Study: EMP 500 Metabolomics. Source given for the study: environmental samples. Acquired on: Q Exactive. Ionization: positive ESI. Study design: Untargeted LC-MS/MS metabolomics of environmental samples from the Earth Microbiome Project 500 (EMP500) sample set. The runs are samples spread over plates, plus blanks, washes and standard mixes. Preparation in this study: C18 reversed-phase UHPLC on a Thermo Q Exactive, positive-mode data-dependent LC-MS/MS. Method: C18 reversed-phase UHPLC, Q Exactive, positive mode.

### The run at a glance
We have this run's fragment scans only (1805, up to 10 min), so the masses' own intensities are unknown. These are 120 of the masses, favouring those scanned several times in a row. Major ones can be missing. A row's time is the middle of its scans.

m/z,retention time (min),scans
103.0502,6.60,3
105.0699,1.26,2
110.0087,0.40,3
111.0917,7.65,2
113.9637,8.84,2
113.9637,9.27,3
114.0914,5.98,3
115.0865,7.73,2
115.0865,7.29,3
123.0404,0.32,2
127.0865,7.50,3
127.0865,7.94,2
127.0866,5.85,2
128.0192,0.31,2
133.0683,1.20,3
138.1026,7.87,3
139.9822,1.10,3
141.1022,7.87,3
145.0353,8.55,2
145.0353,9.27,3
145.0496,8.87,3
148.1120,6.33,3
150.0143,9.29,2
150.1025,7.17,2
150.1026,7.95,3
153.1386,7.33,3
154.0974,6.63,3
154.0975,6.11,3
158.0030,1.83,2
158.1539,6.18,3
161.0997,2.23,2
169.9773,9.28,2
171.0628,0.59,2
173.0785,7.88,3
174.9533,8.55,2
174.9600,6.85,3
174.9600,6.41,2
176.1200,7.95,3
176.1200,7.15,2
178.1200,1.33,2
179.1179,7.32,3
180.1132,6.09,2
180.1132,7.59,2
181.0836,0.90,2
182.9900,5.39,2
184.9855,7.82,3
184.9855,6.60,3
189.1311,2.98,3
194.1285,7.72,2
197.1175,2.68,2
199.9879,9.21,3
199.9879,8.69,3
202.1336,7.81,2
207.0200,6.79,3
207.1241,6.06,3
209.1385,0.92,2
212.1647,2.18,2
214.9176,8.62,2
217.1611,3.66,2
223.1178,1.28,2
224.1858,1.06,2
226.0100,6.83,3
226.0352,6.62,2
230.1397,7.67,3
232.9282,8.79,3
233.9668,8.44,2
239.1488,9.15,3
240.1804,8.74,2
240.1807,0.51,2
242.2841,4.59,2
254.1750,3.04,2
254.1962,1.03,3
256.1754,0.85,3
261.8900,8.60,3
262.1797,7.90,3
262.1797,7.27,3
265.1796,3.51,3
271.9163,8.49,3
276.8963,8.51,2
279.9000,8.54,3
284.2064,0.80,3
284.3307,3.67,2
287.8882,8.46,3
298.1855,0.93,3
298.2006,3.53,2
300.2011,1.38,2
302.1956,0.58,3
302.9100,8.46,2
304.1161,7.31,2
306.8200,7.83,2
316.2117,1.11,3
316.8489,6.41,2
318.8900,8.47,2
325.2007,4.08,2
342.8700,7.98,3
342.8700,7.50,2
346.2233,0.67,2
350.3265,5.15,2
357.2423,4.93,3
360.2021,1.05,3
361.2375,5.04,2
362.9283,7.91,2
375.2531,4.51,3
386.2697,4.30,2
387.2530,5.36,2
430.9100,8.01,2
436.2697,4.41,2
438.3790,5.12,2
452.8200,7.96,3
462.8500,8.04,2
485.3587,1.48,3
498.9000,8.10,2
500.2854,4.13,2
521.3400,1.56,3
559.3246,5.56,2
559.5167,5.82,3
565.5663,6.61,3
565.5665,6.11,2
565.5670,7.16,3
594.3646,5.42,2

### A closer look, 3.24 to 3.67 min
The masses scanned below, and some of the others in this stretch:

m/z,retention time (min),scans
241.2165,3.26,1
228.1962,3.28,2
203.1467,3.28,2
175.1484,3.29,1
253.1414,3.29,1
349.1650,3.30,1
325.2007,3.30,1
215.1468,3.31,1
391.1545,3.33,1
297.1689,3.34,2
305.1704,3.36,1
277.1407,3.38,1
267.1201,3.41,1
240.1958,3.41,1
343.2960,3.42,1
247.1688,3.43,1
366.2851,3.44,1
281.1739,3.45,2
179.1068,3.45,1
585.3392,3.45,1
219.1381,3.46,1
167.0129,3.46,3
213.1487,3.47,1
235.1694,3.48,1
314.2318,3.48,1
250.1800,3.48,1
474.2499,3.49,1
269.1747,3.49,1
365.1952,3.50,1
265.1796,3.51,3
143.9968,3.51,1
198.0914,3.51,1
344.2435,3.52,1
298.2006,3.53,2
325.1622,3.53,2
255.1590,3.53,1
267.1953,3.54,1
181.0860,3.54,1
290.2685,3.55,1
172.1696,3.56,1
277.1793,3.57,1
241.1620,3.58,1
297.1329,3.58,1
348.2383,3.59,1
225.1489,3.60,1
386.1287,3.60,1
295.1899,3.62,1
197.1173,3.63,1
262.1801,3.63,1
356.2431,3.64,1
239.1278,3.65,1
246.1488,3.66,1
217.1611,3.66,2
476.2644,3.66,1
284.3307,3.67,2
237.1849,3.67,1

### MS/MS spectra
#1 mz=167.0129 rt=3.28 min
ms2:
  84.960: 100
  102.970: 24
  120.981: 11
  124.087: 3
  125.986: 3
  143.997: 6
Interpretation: Likely inorganic or metal-containing ion. (p = 0.80)

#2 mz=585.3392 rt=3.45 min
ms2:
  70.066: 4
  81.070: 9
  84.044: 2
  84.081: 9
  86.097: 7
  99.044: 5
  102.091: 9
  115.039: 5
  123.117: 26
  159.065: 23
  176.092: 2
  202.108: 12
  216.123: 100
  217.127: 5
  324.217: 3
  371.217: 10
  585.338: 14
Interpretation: Tentative composition C29H49N2O10+. (p = 0.58).
Assigned peaks: 70.066 C4H8N+; 81.070 C6H9+; 84.081 C5H10N+; 86.097 C5H12N+; 99.044 C5H7O2+; 102.091 C5H12NO+; 115.039 C5H7O3+; 123.117 C9H15+; 159.065 C7H11O4+; 202.108 C9H16NO4+; 216.123 C10H18NO4+; 371.217 C18H31N2O6+; 585.338 precursor

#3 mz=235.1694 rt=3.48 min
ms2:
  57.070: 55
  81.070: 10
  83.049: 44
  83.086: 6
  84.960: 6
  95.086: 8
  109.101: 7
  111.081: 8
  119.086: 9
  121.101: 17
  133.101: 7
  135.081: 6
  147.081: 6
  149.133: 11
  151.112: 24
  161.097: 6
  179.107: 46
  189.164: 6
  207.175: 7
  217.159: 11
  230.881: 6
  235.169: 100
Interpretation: Ion C15H23O2+, likely [M+H]+ of C15H22O2; structure open. (p = 0.83).
Assigned peaks: 57.070 C4H9+; 81.070 C6H9+; 83.049 C5H7O+; 83.086 C6H11+; 95.086 C7H11+; 109.101 C8H13+; 111.081 C7H11O+; 119.086 C9H11+; 121.101 C9H13+; 133.101 C10H13+; 135.081 C9H11O+; 147.081 C10H11O+ loss of C5H12O; 149.133 C11H17+ loss of C4H6O2; 151.112 C10H15O+ loss of C5H8O; 161.097 C11H13O+ loss of C4H10O; 179.107 C11H15O2+ loss of C4H8; 189.164 C14H21+ loss of CH2O2; 207.175 C14H23O+ loss of CO; 217.159 C15H21O+ loss of H2O; 235.169 precursor

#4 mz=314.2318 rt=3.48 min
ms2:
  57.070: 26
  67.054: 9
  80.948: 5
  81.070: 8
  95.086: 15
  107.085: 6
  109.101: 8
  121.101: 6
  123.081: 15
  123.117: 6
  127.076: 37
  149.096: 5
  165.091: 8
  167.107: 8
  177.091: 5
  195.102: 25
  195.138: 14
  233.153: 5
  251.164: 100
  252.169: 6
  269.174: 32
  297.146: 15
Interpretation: Tentative composition C17H32NO4+. (p = 0.68).
Assigned peaks: 57.070 C4H9+; 67.054 C5H7+; 81.070 C6H9+; 95.086 C7H11+; 107.085 C8H11+; 109.101 C8H13+; 121.101 C9H13+; 123.081 C8H11O+; 123.117 C9H15+; 127.076 C7H11O2+; 149.096 C10H13O+; 165.091 C10H13O2+; 167.107 C10H15O2+; 195.138 C12H19O2+; 233.153 C15H21O2+; 251.164 C15H23O3+; 269.174 C15H25O4+ loss of C2H7N

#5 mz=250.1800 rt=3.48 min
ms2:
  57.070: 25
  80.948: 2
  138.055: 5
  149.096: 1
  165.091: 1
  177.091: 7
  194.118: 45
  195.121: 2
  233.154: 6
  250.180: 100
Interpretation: [M+H]+ of C15H23NO2; best candidate, uncertain: 3,5-ditert-butyl-4-hydroxybenzamide, CC(C)(C)c1cc(C(N)=O)cc(C(C)(C)C)c1O. (p = 0.61). Class: Benzene and substituted derivatives.
Candidates for C15H23NO2 [M+H]+, with the chance of each: 3,5-ditert-butyl-4-hydroxybenzamide, CC(C)(C)c1cc(C(N)=O)cc(C(C)(C)C)c1O, p=0.61; 2,3-ditert-butyl-4-hydroxybenzamide, CC(C)(C)c1c(O)ccc(C(N)=O)c1C(C)(C)C, p=0.04; not listed, p=0.35
Assigned peaks: 57.070 C4H9+; 138.055 C7H8NO2+; 177.091 C11H13O2+ loss of C4H11N; 194.118 C11H16NO2+ loss of C4H8; 233.154 C15H21O2+ loss of NH3; 250.180 precursor

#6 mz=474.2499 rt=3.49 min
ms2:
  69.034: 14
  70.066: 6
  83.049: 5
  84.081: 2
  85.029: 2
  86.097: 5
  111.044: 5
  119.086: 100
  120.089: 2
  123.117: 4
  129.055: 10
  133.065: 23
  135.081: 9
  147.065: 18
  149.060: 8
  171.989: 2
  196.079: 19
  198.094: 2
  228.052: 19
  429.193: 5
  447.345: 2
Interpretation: Formula only (level 4): C25H33N5O3, [M+Na]+.
Assigned peaks: 69.034 C4H5O+; 70.066 C4H8N+; 83.049 C5H7O+; 86.097 C5H12N+; 111.044 C6H7O2+; 119.086 C9H11+; 123.117 C9H15+; 129.055 C6H9O3+; 133.065 C9H9O+; 135.081 C9H11O+; 147.065 C5H8N4Na+; 149.060 C9H9O2+; 228.052 C10H6N5O2+

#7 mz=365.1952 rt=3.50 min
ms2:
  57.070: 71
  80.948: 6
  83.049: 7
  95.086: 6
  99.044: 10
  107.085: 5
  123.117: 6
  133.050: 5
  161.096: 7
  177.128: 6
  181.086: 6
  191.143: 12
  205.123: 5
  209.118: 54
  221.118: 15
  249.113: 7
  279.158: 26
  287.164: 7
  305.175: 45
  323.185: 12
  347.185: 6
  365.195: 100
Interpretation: Ion C20H29O6+, likely [M+H]+ of C20H28O6; structure open. (p = 0.84).
Assigned peaks: 57.070 C4H9+; 83.049 C5H7O+; 95.086 C7H11+; 99.044 C5H7O2+; 107.085 C8H11+; 123.117 C9H15+; 133.050 C5H9O4+; 161.096 C11H13O+; 177.128 C12H17O+; 181.086 C10H13O3+; 191.143 C13H19O+; 205.123 C13H17O2+; 209.118 C12H17O3+; 221.118 C13H17O3+; 249.113 C14H17O4+; 279.158 C16H23O4+ loss of C4H6O2; 287.164 C18H23O3+ loss of C2H6O3; 305.175 C18H25O4+ loss of C2H4O2; 323.185 C18H27O5+ loss of C2H2O; 347.185 C20H27O5+ loss of H2O; 365.195 precursor

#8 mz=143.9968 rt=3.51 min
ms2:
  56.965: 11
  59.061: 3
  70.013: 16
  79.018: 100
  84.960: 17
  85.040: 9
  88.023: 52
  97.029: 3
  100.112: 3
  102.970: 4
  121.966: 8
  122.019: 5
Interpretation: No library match. No formula scored well. Low-mass fragments fit 79.018 C5H3O+.

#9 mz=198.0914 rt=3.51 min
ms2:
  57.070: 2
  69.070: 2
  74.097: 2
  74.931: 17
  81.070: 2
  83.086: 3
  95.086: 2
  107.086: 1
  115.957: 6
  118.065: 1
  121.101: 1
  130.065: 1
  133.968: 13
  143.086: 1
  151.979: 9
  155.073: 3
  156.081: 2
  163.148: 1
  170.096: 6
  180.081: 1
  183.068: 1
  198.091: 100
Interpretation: Probably not a sample metabolite as such: calcium adduct ion, CaC7H16N3O+. (p = 0.53)

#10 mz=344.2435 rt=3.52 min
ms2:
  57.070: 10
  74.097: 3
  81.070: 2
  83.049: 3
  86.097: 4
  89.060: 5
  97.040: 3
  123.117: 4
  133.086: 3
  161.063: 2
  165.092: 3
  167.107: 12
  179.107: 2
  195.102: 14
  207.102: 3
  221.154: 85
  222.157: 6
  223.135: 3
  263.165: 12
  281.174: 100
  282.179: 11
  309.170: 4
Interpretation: Ion C18H34NO5+, likely [M+NH4]+ of C18H30O5; structure open. (p = 0.87).
Assigned peaks: 57.070 C4H9+; 167.107 C10H15O2+; 263.165 C16H23O3+; 281.174 C16H25O4+

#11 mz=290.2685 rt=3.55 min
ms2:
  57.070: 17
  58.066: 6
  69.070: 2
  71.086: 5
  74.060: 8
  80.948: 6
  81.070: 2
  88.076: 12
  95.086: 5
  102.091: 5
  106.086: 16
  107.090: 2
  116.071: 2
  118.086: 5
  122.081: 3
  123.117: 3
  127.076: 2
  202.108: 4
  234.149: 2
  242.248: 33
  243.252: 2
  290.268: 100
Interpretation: Tentative composition C16H36NO3+. (p = 0.85).
Assigned peaks: 57.070 C4H9+; 58.066 C3H8N+; 69.070 C5H9+; 71.086 C5H11+; 74.060 C3H8NO+; 81.070 C6H9+; 88.076 C4H10NO+; 95.086 C7H11+; 102.091 C5H12NO+; 106.086 C4H12NO2+; 116.071 C5H10NO2+; 118.086 C5H12NO2+; 122.081 C4H12NO3+; 123.117 C9H15+; 127.076 C7H11O2+; 242.248 C15H32NO+ loss of CH4O2; 290.268 precursor

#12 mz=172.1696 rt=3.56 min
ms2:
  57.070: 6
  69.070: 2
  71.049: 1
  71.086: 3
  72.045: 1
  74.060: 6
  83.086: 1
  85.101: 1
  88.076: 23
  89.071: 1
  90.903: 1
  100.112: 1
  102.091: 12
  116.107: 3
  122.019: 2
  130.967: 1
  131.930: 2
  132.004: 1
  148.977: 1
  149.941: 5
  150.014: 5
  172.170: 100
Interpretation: [M+H]+ of C10H21NO, probably Decanamide, CCCCCCCCCC(N)=O. (p = 0.72). Class: Fatty Acyls.
Candidates for C10H21NO [M+H]+, with the chance of each: Decanamide, CCCCCCCCCC(N)=O, p=0.72; not listed, p=0.28
Assigned peaks: 57.070 C4H9+ from *CCCC; 69.070 C5H9+; 71.049 C4H7O+; 71.086 C5H11+ from *CCCCC; 72.045 C3H6NO+; 74.060 C3H8NO+ loss of C7H14; 85.101 C6H13+ from *CCCCCC; 88.076 C4H10NO+ from *CCCC(N)=O; 100.112 C6H14N+ loss of C4H8O; 102.091 C5H12NO+ from *CCCCC(N)=O; 116.107 C6H14NO+ from *CCCCCC(N)=O; 172.170 precursor

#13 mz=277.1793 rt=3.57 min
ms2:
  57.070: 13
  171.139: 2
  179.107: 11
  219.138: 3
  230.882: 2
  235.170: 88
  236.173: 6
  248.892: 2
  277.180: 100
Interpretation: Tentatively (2,6-ditert-butyl-4-formylphenyl) acetate, CC(=O)Oc1c(C(C)(C)C)cc(C=O)cc1C(C)(C)C or a related isomer (C17H24O3, [M+H]+). (p = 0.51).
Candidates for C17H24O3 [M+H]+, with the chance of each: (2,6-ditert-butyl-4-formylphenyl) acetate, CC(=O)Oc1c(C(C)(C)C)cc(C=O)cc1C(C)(C)C, p=0.21; (2,4-ditert-butyl-6-formylphenyl) acetate, CC(=O)Oc1c(C=O)cc(C(C)(C)C)cc1C(C)(C)C, p=0.05; (3,6-ditert-butyl-2-formylphenyl) acetate, CC(=O)Oc1c(C(C)(C)C)ccc(C(C)(C)C)c1C=O, p=0.03; CC(=O)OC=C1C=C(C(C)(C)C)C(=O)C(C(C)(C)C)=C1, p=0.03; not listed, p=0.68
Assigned peaks: 57.070 C4H9+; 179.107 C11H15O2+ loss of C6H10O; 235.170 C15H23O2+ loss of C2H2O; 277.180 precursor

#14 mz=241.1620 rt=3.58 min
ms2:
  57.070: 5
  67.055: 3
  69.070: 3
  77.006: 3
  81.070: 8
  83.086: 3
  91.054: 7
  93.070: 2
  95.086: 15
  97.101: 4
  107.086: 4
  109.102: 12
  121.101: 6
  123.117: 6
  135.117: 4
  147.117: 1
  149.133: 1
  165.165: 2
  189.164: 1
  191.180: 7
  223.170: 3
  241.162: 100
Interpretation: Ion C14H25OS+, likely [M+H]+ of C14H24OS; structure open. (p = 0.85).
Assigned peaks: 57.070 C4H9+; 67.055 C5H7+; 69.070 C5H9+; 77.006 C2H5OS+; 81.070 C6H9+; 83.086 C6H11+; 91.054 C7H7+; 93.070 C7H9+; 95.086 C7H11+; 97.101 C7H13+; 107.086 C8H11+; 109.102 C8H13+; 121.101 C9H13+; 123.117 C9H15+; 135.117 C10H15+; 147.117 C11H15+; 149.133 C11H17+ loss of C3H8OS; 165.165 C12H21+ loss of C2H4OS; 189.164 C14H21+; 191.180 C14H23+ loss of H2OS; 241.162 precursor

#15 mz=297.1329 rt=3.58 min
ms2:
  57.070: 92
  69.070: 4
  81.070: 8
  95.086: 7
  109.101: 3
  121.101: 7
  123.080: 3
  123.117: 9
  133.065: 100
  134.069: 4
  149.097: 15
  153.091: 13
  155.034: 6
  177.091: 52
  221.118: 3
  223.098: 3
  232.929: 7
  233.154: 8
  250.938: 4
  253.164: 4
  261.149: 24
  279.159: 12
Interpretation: Tentative composition C15H21O6+. (p = 0.81).
Assigned peaks: 57.070 C4H9+; 69.070 C5H9+; 81.070 C6H9+; 95.086 C7H11+; 121.101 C9H13+; 123.117 C9H15+; 133.065 C9H9O+; 149.097 C10H13O+; 153.091 C9H13O2+; 155.034 C7H7O4+; 177.091 C11H13O2+

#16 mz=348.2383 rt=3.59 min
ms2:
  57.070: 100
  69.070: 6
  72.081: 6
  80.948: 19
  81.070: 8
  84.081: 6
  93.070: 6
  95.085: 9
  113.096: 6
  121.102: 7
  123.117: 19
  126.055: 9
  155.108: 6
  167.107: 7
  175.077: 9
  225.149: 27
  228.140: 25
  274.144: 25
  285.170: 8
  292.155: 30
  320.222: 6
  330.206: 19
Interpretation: Composition C17H34NO6+; not identified further. This scan alone may not settle the call.

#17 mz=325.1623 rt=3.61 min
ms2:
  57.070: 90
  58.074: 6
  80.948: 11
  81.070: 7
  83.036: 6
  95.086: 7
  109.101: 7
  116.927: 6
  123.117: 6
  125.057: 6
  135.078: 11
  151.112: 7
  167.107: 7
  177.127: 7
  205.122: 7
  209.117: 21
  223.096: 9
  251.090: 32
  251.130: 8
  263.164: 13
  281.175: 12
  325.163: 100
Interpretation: Tentative composition C15H26NaO6+. This scan alone may not settle the call. (p = 0.80).
Assigned peaks: 57.070 C4H9+; 81.070 C6H9+; 95.086 C7H11+; 109.101 C8H13+; 123.117 C9H15+; 125.057 C5H10NaO2+; 135.078 C7H12NaO+; 151.112 C10H15O+; 167.107 C10H15O2+; 177.127 C12H17O+; 205.122 C13H17O2+; 209.117 C12H17O3+; 223.096 C12H15O4+; 251.090 C11H16NaO5+ loss of C4H10O; 325.163 precursor

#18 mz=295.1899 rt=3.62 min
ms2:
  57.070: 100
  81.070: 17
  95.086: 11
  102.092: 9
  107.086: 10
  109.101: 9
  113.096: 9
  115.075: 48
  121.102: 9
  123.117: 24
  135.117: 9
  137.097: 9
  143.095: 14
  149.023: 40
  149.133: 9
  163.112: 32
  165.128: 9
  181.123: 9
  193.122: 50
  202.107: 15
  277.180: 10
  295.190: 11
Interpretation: Composition C17H27O4+; not identified further. (p = 1.00).
Assigned peaks: 57.070 C4H9+; 81.070 C6H9+; 95.086 C7H11+; 107.086 C8H11+; 109.101 C8H13+; 113.096 C7H13O+; 115.075 C6H11O2+; 121.102 C9H13+; 123.117 C9H15+; 135.117 C10H15+; 137.097 C9H13O+; 149.023 C8H5O3+; 149.133 C11H17+; 163.112 C11H15O+; 165.128 C11H17O+; 181.123 C11H17O2+; 193.122 C12H17O2+; 277.180 C17H25O3+ loss of H2O; 295.190 precursor

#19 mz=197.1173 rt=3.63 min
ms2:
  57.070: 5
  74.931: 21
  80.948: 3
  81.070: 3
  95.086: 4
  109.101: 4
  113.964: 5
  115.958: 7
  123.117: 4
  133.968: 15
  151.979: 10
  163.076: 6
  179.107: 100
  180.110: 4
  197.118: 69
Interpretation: Ion C11H17O3+, likely [M+H]+ of C11H16O3; structure open. (p = 0.80).
Assigned peaks: 57.070 C4H9+; 95.086 C7H11+; 109.101 C8H13+ loss of C3H4O3; 163.076 C10H11O2+; 179.107 C11H15O2+ loss of H2O; 197.118 precursor

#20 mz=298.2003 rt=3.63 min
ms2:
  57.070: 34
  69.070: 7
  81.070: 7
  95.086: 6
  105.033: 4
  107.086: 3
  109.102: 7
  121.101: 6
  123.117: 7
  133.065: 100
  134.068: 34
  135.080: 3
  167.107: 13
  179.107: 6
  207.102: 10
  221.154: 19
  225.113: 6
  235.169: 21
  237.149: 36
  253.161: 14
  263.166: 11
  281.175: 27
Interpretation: Ion C16H28NO4+, likely [M+NH4]+ of C16H24O4; structure open. (p = 0.92).
Assigned peaks: 57.070 C4H9+; 69.070 C5H9+; 81.070 C6H9+; 95.086 C7H11+; 109.102 C8H13+; 121.101 C9H13+; 123.117 C9H15+; 133.065 C9H9O+; 167.107 C10H15O2+; 179.107 C11H15O2+; 221.154 C14H21O2+ loss of C2H7NO2; 225.113 C12H17O4+ loss of C4H11N; 235.169 C15H23O2+ loss of CH5NO2; 237.149 C14H21O3+ loss of C2H7NO; 263.166 C16H23O3+ loss of H2O + NH3; 281.175 C16H25O4+ loss of NH3

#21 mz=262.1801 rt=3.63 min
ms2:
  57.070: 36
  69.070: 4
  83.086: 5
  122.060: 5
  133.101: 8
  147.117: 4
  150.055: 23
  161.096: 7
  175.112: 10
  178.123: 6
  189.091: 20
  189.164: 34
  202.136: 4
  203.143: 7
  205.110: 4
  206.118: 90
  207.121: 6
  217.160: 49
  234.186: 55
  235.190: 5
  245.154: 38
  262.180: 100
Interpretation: Composition C16H24NO2+; not identified further. (p = 1.00).
Assigned peaks: 57.070 C4H9+; 69.070 C5H9+; 83.086 C6H11+; 122.060 C7H8NO+; 133.101 C10H13+; 147.117 C11H15+; 150.055 C8H8NO2+; 161.096 C11H13O+; 175.112 C12H15O+ loss of C4H9NO; 178.123 C11H16NO+ loss of C5H8O; 189.091 C12H13O2+ loss of C4H11N; 189.164 C14H21+ loss of C2H3NO2; 203.143 C14H19O+ loss of C2H5NO; 206.118 C12H16NO2+ loss of C4H8; 217.160 C15H21O+ loss of CH3NO; 234.186 C15H24NO+ loss of CO; 245.154 C16H21O2+ loss of NH3; 262.180 precursor

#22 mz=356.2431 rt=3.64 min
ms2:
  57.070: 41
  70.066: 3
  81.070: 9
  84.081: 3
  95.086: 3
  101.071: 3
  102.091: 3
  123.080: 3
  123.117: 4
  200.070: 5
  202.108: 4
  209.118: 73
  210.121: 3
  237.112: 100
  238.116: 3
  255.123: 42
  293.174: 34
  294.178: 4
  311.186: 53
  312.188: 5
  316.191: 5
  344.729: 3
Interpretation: Ion C19H34NO5+, likely [M+NH4]+ of C19H30O5; structure open. (p = 0.84).
Assigned peaks: 57.070 C4H9+; 81.070 C6H9+; 202.108 C9H16NO4+; 209.118 C12H17O3+; 255.123 C13H19O5+; 293.174 C17H25O4+; 311.186 C17H27O5+ loss of C2H7N

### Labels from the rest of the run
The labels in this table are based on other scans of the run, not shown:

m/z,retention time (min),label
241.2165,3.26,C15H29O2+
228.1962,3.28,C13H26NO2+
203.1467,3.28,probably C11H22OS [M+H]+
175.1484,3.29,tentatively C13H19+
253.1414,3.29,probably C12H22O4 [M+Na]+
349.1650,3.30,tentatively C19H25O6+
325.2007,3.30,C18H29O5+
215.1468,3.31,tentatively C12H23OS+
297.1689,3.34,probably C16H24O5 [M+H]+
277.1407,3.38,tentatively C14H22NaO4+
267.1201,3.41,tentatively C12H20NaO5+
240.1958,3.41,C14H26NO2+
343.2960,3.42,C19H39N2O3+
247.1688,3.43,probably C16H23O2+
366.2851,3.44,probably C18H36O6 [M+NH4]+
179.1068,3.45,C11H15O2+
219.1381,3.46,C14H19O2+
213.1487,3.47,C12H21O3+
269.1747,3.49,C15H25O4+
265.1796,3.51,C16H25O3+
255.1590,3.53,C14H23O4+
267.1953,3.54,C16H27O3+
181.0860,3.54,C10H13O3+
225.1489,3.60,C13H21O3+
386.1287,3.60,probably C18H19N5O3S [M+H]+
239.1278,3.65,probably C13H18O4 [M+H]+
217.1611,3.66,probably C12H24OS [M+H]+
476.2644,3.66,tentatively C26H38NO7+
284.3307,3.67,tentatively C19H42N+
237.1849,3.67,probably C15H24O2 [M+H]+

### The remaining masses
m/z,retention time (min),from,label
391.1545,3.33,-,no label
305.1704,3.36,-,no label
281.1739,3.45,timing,probably [M+H]+ of the molecule that gives 298.2006 (C16H24O4)
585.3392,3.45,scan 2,tentatively C29H49N2O10+
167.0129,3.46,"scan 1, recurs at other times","probably an inorganic or metal-containing ion (perhaps background, or a peak's tail)"
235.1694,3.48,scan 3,probably C15H22O2 [M+H]+
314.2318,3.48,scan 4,tentatively C17H32NO4+
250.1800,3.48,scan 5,"tentatively 3,5-ditert-butyl-4-hydroxybenzamide, C15H23NO2 [M+H]+, usually a lab contaminant"
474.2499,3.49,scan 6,probably C25H33N5O3 [M+Na]+
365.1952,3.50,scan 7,probably C20H28O6 [M+H]+
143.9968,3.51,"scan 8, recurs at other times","no label (perhaps background, or a peak's tail)"
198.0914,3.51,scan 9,probably a calcium adduct ion
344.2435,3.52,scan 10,probably C18H30O5 [M+NH4]+
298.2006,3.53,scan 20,probably C16H24O4 [M+NH4]+
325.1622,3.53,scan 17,tentatively C15H26NaO6+
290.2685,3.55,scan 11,tentatively C16H36NO3+
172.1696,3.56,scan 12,"likely Decanamide, C10H21NO [M+H]+"
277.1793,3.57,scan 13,"tentatively (2,6-ditert-butyl-4-formylphenyl) acetate or an isomer, C17H24O3 [M+H]+, usually a lab contaminant"
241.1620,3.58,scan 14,probably C14H24OS [M+H]+
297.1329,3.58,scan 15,tentatively C15H21O6+
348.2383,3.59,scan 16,probably C17H34NO6+
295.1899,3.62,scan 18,C17H27O4+
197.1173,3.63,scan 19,probably C11H16O3 [M+H]+
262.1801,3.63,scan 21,C16H24NO2+
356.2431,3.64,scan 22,probably C19H30O5 [M+NH4]+
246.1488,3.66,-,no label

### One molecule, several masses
- At 3.53 min, 2 masses probably come from one molecule, C16H24O4: 298.2006 [M+NH4]+ and 281.1739 [M+H]+.